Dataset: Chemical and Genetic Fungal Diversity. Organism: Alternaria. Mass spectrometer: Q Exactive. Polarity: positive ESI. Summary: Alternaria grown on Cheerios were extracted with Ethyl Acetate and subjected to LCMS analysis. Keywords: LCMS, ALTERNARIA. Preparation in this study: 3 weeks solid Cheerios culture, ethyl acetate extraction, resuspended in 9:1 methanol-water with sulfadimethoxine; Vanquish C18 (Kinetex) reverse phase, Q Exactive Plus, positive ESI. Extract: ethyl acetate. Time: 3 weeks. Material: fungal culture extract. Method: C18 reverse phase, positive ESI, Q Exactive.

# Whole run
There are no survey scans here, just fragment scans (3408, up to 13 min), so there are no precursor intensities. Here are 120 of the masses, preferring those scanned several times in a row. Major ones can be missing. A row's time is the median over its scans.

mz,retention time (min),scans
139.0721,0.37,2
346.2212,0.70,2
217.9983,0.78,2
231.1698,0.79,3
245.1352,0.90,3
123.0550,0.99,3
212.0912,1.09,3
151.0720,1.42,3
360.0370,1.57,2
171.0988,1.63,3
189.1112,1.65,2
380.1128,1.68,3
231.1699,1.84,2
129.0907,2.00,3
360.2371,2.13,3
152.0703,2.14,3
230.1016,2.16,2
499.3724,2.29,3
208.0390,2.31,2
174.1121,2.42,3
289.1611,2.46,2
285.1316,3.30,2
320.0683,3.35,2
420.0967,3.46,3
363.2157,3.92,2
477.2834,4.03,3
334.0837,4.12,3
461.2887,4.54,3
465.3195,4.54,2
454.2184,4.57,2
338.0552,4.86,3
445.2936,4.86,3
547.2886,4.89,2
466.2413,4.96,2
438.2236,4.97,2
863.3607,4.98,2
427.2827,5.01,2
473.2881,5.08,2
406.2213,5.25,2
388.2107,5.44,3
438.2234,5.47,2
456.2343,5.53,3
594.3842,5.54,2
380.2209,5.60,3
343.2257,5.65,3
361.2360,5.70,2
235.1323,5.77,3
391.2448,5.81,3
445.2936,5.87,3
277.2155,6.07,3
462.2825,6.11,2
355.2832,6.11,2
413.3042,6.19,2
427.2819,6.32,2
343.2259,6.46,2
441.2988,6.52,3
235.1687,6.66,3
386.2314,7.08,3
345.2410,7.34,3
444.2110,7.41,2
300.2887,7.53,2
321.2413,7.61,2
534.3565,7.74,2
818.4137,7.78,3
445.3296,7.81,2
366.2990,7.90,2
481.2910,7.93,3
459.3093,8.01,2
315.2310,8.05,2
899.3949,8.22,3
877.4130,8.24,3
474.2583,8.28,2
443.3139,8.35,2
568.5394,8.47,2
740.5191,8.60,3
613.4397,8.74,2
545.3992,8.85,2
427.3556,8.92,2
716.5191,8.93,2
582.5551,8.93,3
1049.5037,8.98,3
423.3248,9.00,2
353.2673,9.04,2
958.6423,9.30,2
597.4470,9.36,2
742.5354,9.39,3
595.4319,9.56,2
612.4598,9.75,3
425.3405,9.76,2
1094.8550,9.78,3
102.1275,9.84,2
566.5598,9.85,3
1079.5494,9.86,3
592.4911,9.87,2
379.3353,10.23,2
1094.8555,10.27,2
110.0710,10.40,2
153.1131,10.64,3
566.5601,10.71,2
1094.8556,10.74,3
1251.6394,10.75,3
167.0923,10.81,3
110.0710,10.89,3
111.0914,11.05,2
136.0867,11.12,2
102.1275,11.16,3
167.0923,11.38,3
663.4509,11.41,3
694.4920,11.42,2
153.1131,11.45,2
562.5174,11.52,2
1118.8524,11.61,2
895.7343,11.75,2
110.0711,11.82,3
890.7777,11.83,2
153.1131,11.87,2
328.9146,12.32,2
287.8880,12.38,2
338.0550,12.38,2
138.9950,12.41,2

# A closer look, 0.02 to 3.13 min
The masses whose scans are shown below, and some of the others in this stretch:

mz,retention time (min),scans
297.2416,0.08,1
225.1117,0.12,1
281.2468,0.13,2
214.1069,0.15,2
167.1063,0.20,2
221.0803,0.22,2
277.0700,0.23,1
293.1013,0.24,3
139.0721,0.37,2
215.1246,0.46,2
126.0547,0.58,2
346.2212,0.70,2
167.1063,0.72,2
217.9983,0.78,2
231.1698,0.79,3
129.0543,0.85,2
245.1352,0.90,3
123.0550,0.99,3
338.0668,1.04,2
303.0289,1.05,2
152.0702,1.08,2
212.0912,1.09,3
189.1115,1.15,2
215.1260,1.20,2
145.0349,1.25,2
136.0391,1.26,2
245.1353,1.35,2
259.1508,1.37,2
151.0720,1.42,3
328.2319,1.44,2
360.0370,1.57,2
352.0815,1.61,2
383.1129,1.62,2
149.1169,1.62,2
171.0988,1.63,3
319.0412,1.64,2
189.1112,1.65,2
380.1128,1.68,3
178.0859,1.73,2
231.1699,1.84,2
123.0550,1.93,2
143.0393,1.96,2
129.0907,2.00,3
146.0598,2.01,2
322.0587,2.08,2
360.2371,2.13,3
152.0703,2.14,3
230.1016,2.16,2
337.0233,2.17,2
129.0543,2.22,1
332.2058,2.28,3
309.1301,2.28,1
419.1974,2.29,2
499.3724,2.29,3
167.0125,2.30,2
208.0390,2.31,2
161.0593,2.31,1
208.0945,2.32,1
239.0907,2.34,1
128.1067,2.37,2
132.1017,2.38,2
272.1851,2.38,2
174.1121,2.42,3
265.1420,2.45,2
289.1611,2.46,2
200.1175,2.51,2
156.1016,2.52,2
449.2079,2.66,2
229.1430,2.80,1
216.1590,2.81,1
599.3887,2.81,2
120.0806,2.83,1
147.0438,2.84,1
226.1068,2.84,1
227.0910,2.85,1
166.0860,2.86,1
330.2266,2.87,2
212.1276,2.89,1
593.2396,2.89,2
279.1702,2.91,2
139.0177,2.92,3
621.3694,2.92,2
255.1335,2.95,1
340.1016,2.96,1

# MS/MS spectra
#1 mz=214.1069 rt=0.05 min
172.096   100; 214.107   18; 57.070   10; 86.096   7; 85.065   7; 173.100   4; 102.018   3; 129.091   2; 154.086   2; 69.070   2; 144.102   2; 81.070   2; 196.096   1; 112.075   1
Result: Ion C10H16NO4+, likely [M+H]+ of C10H15NO4; structure open.
Peaks: m/z 57.070 C4H9+ loss of C6H7NO4; m/z 85.065 C5H9O+ loss of C5H7NO3; m/z 86.096 C5H12N+ loss of C5H4O4; m/z 172.096 C8H14NO3+ loss of C2H2O; m/z 214.107 C10H16NO4+ precursor

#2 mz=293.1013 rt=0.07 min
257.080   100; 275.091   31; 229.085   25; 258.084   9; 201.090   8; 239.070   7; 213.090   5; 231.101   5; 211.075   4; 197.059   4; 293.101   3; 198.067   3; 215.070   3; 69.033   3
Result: C15H16O6, seen as [M+H]+. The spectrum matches Altenuene, C12(C)CC(O)C(O)C=C1c1cc(OC)cc(O)c1C(=O)O2 (MSI level 2). Belongs to Organoheterocyclic compounds / Benzopyrans.
Peaks: m/z 69.033 C4H5O+; m/z 197.059 C13H9O2+; m/z 201.090 C13H13O2+ loss of C2H4O4; m/z 211.075 C14H11O2+; m/z 213.090 C14H13O2+ loss of CH4O4; m/z 215.070 C13H11O3+ loss of C2H6O3; m/z 229.085 C14H13O3+ loss of CH2O2 + H2O; m/z 231.101 C14H15O3+ loss of CH2O3; m/z 239.070 C15H11O3+ loss of 3 H2O; m/z 257.080 C15H13O4+ loss of 2 H2O; m/z 275.091 C15H15O5+ loss of H2O; m/z 293.101 C15H17O6+ precursor

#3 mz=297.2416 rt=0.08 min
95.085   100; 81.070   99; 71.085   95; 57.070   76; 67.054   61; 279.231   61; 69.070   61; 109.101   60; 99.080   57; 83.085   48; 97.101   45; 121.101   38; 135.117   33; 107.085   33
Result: The ion is C18H33O3+.
Peaks: m/z 57.070 C4H9+; m/z 67.054 C5H7+; m/z 69.070 C5H9+; m/z 71.085 C5H11+; m/z 81.070 C6H9+; m/z 83.085 C6H11+; m/z 95.085 C7H11+; m/z 97.101 C7H13+; m/z 99.080 C6H11O+ loss of C12H22O2; m/z 107.085 C8H11+ loss of C10H22O3; m/z 109.101 C8H13+ loss of C10H20O3; m/z 121.101 C9H13+ loss of C9H20O3; m/z 135.117 C10H15+ loss of C8H18O3; m/z 279.231 C18H31O2+ loss of H2O

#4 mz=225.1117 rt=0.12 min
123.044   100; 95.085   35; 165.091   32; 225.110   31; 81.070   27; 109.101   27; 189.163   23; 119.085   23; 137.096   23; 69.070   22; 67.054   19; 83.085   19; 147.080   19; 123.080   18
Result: Ion C12H17O4+, likely [M+H]+ of C12H16O4; structure open.
Peaks: m/z 67.054 C5H7+ loss of C7H10O4; m/z 69.070 C5H9+ loss of C7H8O4; m/z 81.070 C6H9+ loss of C6H8O4; m/z 83.085 C6H11+ loss of C6H6O4; m/z 95.085 C7H11+ loss of C5H6O4; m/z 109.101 C8H13+ loss of C4H4O4; m/z 119.085 C9H11+ loss of C3H6O4; m/z 123.044 C7H7O2+ loss of C5H10O2; m/z 123.080 C8H11O+ loss of C4H6O3; m/z 137.096 C9H13O+ loss of C3H4O3; m/z 147.080 C10H11O+ loss of C2H6O3; m/z 165.091 C10H13O2+ loss of C2H4O2; m/z 225.110 C12H17O4+ precursor

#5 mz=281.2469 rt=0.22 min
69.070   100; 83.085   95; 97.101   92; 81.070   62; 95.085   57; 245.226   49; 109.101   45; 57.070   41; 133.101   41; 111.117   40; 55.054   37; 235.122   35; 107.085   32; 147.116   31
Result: The ion is C18H33O2+. Likely class: Fatty Acyls.
Peaks: m/z 55.054 C4H7+; m/z 57.070 C4H9+; m/z 69.070 C5H9+; m/z 81.070 C6H9+; m/z 83.085 C6H11+ loss of C12H22O2; m/z 95.085 C7H11+ loss of C11H22O2; m/z 97.101 C7H13+ loss of C11H20O2; m/z 107.085 C8H11+ loss of C10H22O2; m/z 109.101 C8H13+ loss of C10H20O2; m/z 111.117 C8H15+ loss of C10H18O2; m/z 133.101 C10H13+; m/z 147.116 C11H15+; m/z 245.226 C18H29+ loss of 2 H2O

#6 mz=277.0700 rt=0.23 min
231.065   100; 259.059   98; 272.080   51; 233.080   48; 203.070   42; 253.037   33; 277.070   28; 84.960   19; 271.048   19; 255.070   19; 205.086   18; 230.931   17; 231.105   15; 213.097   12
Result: The ion is C14H13O6+.
Peaks: m/z 203.070 C12H11O3+ loss of C2H2O3; m/z 205.086 C12H13O3+ loss of C2O3; m/z 231.065 C13H11O4+ loss of CH2O2; m/z 233.080 C13H13O4+ loss of CO2; m/z 259.059 C14H11O5+ loss of H2O; m/z 277.070 C14H13O6+ precursor

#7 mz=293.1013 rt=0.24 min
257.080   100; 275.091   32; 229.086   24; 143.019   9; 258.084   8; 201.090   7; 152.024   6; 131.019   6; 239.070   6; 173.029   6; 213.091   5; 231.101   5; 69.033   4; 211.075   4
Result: Formula C15H16O6, ion [M+H]+. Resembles Altenuene (COc1cc(O)c2c(c1)C1=CC(O)C(O)CC1(C)OC2=O) but not peak for peak; possibly an isomer. Compound class: Organoheterocyclic compounds / Benzopyrans.
Peaks: m/z 69.033 C4H5O+; m/z 201.090 C13H13O2+ loss of C2H4O4; m/z 211.075 C14H11O2+; m/z 213.091 C14H13O2+ loss of CH4O4; m/z 229.086 C14H13O3+ loss of CH2O2 + H2O; m/z 231.101 C14H15O3+ loss of CH2O3; m/z 239.070 C15H11O3+ loss of 3 H2O; m/z 257.080 C15H13O4+ loss of 2 H2O; m/z 275.091 C15H15O5+ loss of H2O

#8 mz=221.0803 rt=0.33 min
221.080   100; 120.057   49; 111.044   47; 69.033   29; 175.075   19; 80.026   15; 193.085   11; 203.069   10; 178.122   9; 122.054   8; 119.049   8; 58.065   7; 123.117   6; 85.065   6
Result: The ion is C12H13O4+.
Peaks: m/z 69.033 C4H5O+ loss of C8H8O3; m/z 80.026 C5H4O+•; m/z 85.065 C5H9O+ loss of C7H4O3; m/z 111.044 C6H7O2+ loss of C6H6O2; m/z 119.049 C8H7O+ loss of C4H6O3; m/z 120.057 C8H8O+•; m/z 175.075 C11H11O2+ loss of CH2O2; m/z 193.085 C11H13O3+ loss of CO; m/z 203.069 C12H11O3+ loss of H2O; m/z 221.080 C12H13O4+ precursor

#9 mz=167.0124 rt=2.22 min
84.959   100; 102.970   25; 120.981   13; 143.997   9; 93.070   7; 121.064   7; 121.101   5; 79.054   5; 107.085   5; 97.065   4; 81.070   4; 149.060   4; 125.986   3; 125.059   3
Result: Reads as inorganic or metal-containing ion.

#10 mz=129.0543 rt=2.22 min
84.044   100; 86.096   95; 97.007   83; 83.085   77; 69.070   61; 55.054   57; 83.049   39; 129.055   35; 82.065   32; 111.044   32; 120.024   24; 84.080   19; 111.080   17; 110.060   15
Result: Precursor loses H2O to 111.044, CH2O2 to 83.049, C2H2O3 to 55.054. Fragments with one fitting formula: 111.044 C6H7O2+, 84.044 C4H6NO+, 83.049 C5H7O+, 69.070 C5H9+, 55.054 C4H7+. Often a marker: 84.044 (glutamate or glutamine fragment); isomers are possible.

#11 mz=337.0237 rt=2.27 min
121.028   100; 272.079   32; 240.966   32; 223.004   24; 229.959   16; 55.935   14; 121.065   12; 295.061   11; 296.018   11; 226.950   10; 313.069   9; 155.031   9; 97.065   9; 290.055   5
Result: Probably not a sample metabolite as such: calcium adduct ion, CaC10H16NO7Cl+.

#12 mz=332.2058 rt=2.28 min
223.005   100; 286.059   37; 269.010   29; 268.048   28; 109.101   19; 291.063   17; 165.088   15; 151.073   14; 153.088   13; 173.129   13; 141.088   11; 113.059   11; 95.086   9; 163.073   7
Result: Tentative composition C16H30NO6+. This scan alone may not settle the call. Some main peaks are unassigned, so the spectrum may be mixed.

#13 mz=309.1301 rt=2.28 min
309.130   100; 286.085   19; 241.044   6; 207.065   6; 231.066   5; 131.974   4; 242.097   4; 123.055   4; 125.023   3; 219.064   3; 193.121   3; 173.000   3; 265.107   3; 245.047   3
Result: The ion is C14H22NaO6+. This scan alone may not settle the call.

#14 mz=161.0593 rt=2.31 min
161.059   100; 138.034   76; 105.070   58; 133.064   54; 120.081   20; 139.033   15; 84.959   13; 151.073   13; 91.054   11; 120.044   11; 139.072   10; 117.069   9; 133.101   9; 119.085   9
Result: Precursor loses CO to 133.064, CO2 to 117.069. Fragments with one fitting formula: 117.069 C9H9+, 105.070 C8H9+, 91.054 C7H7+. Often a marker: 91.054 (benzyl or tropylium); isomers are possible.

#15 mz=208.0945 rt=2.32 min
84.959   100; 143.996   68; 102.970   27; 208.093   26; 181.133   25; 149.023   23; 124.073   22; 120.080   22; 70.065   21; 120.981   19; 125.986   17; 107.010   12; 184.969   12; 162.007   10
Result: Tentative composition C9H15NNaO3+. Another ion of the same compound would help confirm this. Some main peaks are unassigned, so the spectrum may be mixed.

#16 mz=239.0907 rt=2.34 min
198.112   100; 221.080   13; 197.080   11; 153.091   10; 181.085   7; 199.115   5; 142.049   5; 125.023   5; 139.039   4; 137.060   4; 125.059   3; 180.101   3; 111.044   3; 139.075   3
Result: Ion C12H15O5+, likely [M+H]+ of C12H14O5; structure open. Some main peaks are unassigned, so the spectrum may be mixed.

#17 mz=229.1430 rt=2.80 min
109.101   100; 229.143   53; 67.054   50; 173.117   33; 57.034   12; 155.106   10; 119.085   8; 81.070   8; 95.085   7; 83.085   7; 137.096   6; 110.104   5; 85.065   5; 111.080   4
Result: Ion C12H21O4+, likely [M+H]+ of C12H20O4; structure open.
Peaks: m/z 57.034 C3H5O+ loss of C9H16O3; m/z 67.054 C5H7+ loss of C7H14O4; m/z 81.070 C6H9+ loss of C6H12O4; m/z 83.085 C6H11+ loss of C6H10O4; m/z 85.065 C5H9O+ loss of C7H12O3; m/z 95.085 C7H11+ loss of C5H10O4; m/z 109.101 C8H13+ loss of C4H8O4; m/z 111.080 C7H11O+ loss of C5H10O3; m/z 119.085 C9H11+; m/z 137.096 C9H13O+ loss of C3H8O3; m/z 155.106 C9H15O2+ loss of C3H6O2; m/z 173.117 C9H17O3+ loss of C3H4O; m/z 229.143 C12H21O4+ precursor

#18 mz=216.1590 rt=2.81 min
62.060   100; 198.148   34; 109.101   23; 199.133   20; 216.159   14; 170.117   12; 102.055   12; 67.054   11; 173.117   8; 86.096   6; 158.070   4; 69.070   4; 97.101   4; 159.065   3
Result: Ion C11H22NO3+, likely [M+H]+ of C11H21NO3; structure open. Likely class: Organonitrogen compounds.
Peaks: m/z 62.060 C2H8NO+ loss of C9H14O2; m/z 67.054 C5H7+ loss of C6H15NO3; m/z 69.070 C5H9+ loss of C6H13NO3; m/z 86.096 C5H12N+ loss of C6H10O3; m/z 102.055 C4H8NO2+ loss of C7H14O; m/z 109.101 C8H13+ loss of C3H9NO3; m/z 170.117 C9H16NO2+ loss of C2H6O; m/z 173.117 C9H17O3+ loss of C2H5N; m/z 198.148 C11H20NO2+ loss of H2O; m/z 199.133 C11H19O3+ loss of NH3; m/z 216.159 C11H22NO3+ precursor
Structure candidates for C11H21NO3 [M+H]+, most likely first: O=CCCCCCCCC(=O)NCCO (in silico) 0.11; CC(=O)CCCCCCC(=O)NCCO (in silico) 0.07; something else 0.82

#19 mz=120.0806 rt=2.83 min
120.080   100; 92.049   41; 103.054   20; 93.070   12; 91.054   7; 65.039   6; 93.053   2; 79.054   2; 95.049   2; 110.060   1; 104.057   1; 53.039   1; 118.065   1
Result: The ion is C8H10N+.
Peaks: m/z 65.039 C5H5+ loss of C3H5N; m/z 79.054 C6H7+ loss of C2H3N; m/z 91.054 C7H7+ loss of CH3N; m/z 92.049 C6H6N+ loss of C2H4; m/z 93.070 C7H9+ loss of HCN; m/z 103.054 C8H7+ loss of NH3; m/z 120.080 C8H10N+ precursor

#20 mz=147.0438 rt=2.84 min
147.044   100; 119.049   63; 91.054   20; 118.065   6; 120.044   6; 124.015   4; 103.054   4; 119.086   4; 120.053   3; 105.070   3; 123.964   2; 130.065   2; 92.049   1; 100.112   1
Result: The ion is C9H7O2+.
Peaks: m/z 91.054 C7H7+ loss of C2O2; m/z 103.054 C8H7+ loss of CO2; m/z 119.049 C8H7O+ loss of CO; m/z 147.044 C9H7O2+ precursor

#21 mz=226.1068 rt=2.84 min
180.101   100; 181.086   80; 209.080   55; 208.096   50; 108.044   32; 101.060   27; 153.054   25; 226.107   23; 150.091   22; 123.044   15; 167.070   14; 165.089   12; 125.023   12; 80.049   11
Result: Ion C11H16NO4+, likely [M+H]+ of C11H15NO4; structure open.
Peaks: m/z 80.049 C5H6N+ loss of C6H10O4; m/z 101.060 C5H9O2+ loss of C6H7NO2; m/z 108.044 C6H6NO+ loss of C5H10O3; m/z 123.044 C7H7O2+ loss of C4H9NO2; m/z 125.023 C6H5O3+ loss of C5H11NO; m/z 150.091 C9H12NO+ loss of C2H4O3; m/z 153.054 C8H9O3+ loss of C3H7NO; m/z 167.070 C9H11O3+ loss of C2H5NO; m/z 180.101 C10H14NO2+ loss of CH2O2; m/z 181.086 C10H13O3+ loss of CH3NO; m/z 208.096 C11H14NO3+ loss of H2O; m/z 209.080 C11H13O4+ loss of NH3; m/z 226.107 C11H16NO4+ precursor
Structure candidates for C11H15NO4 [M+H]+, most likely first: 5-[2-formyl-5-(hydroxymethyl)pyrrol-1-yl]pentanoic acid, O=Cc1ccc(CO)n1CCCCC(=O)O (in silico) 0.11; something else 0.89

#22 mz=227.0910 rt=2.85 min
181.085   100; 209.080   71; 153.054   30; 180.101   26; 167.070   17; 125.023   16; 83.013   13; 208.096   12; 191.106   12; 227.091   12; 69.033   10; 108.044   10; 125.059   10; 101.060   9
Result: Ion C11H15O5+, likely [M+H]+ of C11H14O5; structure open.
Peaks: m/z 69.033 C4H5O+ loss of C7H10O4; m/z 83.013 C4H3O2+ loss of C7H12O3; m/z 101.060 C5H9O2+ loss of C6H6O3; m/z 125.023 C6H5O3+ loss of C5H10O2; m/z 125.059 C7H9O2+ loss of C4H6O3; m/z 153.054 C8H9O3+ loss of C3H6O2; m/z 167.070 C9H11O3+ loss of C2H4O2; m/z 181.085 C10H13O3+ loss of CH2O2; m/z 209.080 C11H13O4+ loss of H2O; m/z 227.091 C11H15O5+ precursor

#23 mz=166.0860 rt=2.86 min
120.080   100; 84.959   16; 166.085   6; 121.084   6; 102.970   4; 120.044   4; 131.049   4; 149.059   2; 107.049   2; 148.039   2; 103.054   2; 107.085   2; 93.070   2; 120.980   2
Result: The ion is C9H12NO2+. May be an in-source fragment.
Peaks: m/z 120.080 C8H10N+ loss of CH2O2; m/z 166.085 C9H12NO2+ precursor

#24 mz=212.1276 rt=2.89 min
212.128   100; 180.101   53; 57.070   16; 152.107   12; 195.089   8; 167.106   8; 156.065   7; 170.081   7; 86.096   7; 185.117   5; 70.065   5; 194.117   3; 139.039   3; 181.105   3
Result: The ion is C11H18NO3+.
Peaks: m/z 57.070 C4H9+ loss of C7H9NO3; m/z 70.065 C4H8N+ loss of C7H10O3; m/z 86.096 C5H12N+ loss of C6H6O3; m/z 139.039 C7H7O3+ loss of C4H11N; m/z 152.107 C9H14NO+ loss of C2H4O2; m/z 156.065 C7H10NO3+ loss of C4H8; m/z 167.106 C10H15O2+ loss of CH3NO; m/z 170.081 C8H12NO3+ loss of C3H6; m/z 180.101 C10H14NO2+ loss of CH4O; m/z 185.117 C10H17O3+ loss of HCN; m/z 194.117 C11H16NO2+ loss of H2O; m/z 212.128 C11H18NO3+ precursor

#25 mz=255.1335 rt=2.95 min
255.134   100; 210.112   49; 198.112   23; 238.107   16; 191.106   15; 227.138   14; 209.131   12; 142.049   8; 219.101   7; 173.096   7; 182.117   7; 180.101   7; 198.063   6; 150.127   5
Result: Ion C12H19N2O4+, likely [M+H]+ of C12H18N2O4; structure open.
Peaks: m/z 142.049 C6H8NO3+ loss of C6H11NO; m/z 150.127 C10H16N+ loss of C2H3NO4; m/z 180.101 C10H14NO2+ loss of C2H5NO2; m/z 182.117 C10H16NO2+ loss of C2H3NO2; m/z 198.063 C8H10N2O4+•; m/z 198.112 C10H16NO3+ loss of C2H3NO; m/z 210.112 C11H16NO3+ loss of CH3NO; m/z 227.138 C11H19N2O3+ loss of CO; m/z 238.107 C12H16NO4+ loss of NH3; m/z 255.134 C12H19N2O4+ precursor

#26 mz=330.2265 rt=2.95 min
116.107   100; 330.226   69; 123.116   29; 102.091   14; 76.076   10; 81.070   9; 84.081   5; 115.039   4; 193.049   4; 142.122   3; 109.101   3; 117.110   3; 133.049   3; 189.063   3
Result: Ion C17H32NO5+, likely [M+H]+ of C17H31NO5; structure open. Likely class: Fatty Acyls.
Peaks: m/z 76.076 C3H10NO+; m/z 81.070 C6H9+; m/z 84.081 C5H10N+; m/z 102.091 C5H12NO+; m/z 115.039 C5H7O3+; m/z 116.107 C6H14NO+; m/z 123.116 C9H15+; m/z 330.226 C17H32NO5+ precursor
Structure candidates for C17H31NO5 [M+H]+, most likely first: COCCN1C(C)(C)CC(OC(=O)CCCC(=O)O)CC1(C)C (in silico) 0.09; COCCN1C(C)(C)CC(OC(=O)CCC(=O)OC)CC1(C)C (in silico) 0.06; something else 0.85

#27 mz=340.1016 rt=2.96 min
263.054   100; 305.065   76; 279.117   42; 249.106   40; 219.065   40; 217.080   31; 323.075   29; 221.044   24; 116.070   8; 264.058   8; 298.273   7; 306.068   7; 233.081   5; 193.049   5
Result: Ion C15H18NO8+, likely [M+NH4]+ of C15H14O8; structure open.
Peaks: m/z 193.049 C10H9O4+ loss of C5H9NO4; m/z 219.065 C12H11O4+ loss of C3H7NO4; m/z 221.044 C11H9O5+ loss of C4H9NO3; m/z 233.081 C13H13O4+ loss of C2H5NO4; m/z 263.054 C13H11O6+ loss of C2H7NO2; m/z 305.065 C15H13O7+ loss of H2O + NH3; m/z 323.075 C15H15O8+ loss of NH3

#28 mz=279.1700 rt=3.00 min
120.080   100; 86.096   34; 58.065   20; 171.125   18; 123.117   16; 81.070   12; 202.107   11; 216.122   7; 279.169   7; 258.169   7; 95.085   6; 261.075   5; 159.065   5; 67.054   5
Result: Ion C15H23N2O3+, likely [M+H]+ of C15H22N2O3; structure open. Likely class: Carboxylic acids and derivatives.
Peaks: m/z 58.065 C3H8N+; m/z 67.054 C5H7+; m/z 81.070 C6H9+ loss of C9H14N2O3; m/z 86.096 C5H12N+ loss of C10H11NO3; m/z 95.085 C7H11+ loss of C8H12N2O3; m/z 120.080 C8H10N+ loss of C7H13NO3; m/z 123.117 C9H15+ loss of C6H8N2O3; m/z 279.169 C15H23N2O3+ precursor

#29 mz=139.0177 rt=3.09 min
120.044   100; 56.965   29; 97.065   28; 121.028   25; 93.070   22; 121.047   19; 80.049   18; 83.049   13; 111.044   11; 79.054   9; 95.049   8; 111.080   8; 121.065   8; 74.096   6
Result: No annotation.

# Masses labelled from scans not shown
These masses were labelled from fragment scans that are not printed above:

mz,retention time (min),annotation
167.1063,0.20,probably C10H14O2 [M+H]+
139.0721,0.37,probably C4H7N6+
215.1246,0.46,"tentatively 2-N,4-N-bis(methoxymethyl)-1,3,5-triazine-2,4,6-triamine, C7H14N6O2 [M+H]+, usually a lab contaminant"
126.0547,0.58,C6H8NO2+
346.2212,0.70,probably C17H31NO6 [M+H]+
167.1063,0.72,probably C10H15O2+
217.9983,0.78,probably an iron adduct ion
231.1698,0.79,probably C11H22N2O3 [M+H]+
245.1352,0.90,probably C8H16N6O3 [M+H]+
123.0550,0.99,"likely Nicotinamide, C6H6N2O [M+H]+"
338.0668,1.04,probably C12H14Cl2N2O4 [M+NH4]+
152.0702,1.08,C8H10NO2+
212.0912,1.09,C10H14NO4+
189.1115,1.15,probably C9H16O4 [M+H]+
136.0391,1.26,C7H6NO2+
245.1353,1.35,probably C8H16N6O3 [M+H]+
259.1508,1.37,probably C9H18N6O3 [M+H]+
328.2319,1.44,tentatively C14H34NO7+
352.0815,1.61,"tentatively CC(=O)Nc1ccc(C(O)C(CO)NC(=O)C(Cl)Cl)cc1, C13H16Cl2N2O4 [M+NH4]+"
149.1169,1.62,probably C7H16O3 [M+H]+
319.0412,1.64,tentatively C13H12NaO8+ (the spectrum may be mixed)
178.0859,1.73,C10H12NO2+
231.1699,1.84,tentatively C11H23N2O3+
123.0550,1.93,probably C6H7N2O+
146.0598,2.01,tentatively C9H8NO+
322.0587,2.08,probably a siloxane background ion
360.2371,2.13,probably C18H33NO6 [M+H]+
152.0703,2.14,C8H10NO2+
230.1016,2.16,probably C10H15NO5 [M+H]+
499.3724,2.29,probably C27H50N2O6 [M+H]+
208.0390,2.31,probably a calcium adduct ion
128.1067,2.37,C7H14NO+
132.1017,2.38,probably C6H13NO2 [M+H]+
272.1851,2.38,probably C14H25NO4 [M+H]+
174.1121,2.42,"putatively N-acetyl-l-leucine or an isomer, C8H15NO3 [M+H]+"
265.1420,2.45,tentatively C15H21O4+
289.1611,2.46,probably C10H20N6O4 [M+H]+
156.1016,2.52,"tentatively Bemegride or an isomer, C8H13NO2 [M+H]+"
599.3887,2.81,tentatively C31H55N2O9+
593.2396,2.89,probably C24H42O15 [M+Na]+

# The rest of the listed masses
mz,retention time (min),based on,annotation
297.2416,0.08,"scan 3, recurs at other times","C18H33O3+ (perhaps background, or a peak's tail)"
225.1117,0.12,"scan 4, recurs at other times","probably C12H16O4 [M+H]+ (perhaps background, or a peak's tail)"
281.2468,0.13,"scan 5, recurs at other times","C18H33O2+ (perhaps background, or a peak's tail)"
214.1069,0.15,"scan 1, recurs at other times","probably C10H15NO4 [M+H]+ (perhaps background, or a peak's tail)"
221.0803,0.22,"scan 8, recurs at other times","C12H13O4+ (perhaps background, or a peak's tail)"
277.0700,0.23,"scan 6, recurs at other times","C14H13O6+ (perhaps background, or a peak's tail)"
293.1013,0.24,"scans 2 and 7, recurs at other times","putatively Altenuene, C15H16O6 [M+H]+ (perhaps background, or a peak's tail)"
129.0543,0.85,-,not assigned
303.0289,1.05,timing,probably [M+H-H2O]+ of the molecule that gives 338.0668 (C12H14Cl2N2O4)
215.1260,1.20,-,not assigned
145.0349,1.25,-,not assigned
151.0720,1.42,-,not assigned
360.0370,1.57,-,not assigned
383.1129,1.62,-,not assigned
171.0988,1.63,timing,probably [M+Na]+ of the molecule that gives 149.1169 (C7H16O3)
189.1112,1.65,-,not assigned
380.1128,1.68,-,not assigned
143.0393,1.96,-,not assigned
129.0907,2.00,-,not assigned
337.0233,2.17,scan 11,probably a calcium adduct ion
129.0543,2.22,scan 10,not assigned
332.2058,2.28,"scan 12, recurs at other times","tentatively C16H30NO6+ (the spectrum may be mixed) (perhaps background, or a peak's tail)"
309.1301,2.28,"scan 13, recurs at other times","probably C14H22NaO6+ (perhaps background, or a peak's tail)"
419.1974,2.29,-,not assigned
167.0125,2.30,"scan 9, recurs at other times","probably an inorganic or metal-containing ion (perhaps background, or a peak's tail)"
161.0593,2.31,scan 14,not assigned
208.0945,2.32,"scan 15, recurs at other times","tentatively C9H15NNaO3+ (the spectrum may be mixed) (perhaps background, or a peak's tail)"
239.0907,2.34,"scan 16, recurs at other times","probably C12H14O5 [M+H]+ (the spectrum may be mixed) (perhaps background, or a peak's tail)"
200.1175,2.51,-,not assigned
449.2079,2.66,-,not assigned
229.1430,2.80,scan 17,probably C12H20O4 [M+H]+
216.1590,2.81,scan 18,probably C11H21NO3 [M+H]+
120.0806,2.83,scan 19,C8H10N+
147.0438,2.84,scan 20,C9H7O2+
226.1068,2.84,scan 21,probably C11H15NO4 [M+H]+
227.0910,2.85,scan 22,probably C11H14O5 [M+H]+
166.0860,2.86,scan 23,C9H12NO2+
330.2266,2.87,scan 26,probably C17H31NO5 [M+H]+
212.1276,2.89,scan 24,C11H18NO3+
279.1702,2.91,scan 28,probably C15H22N2O3 [M+H]+
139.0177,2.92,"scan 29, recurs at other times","not assigned (perhaps background, or a peak's tail)"
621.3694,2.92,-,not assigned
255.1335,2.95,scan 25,probably C12H18N2O4 [M+H]+
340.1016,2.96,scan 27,probably C15H14O8 [M+NH4]+

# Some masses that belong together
- At 1.04 min, 2 masses probably come from one molecule, C12H14Cl2N2O4: 338.0668 [M+NH4]+ and 303.0289 [M+H-H2O]+.
- At 1.62 min, 2 masses probably come from one molecule, C7H16O3: 149.1169 [M+H]+ and 171.0988 [M+Na]+.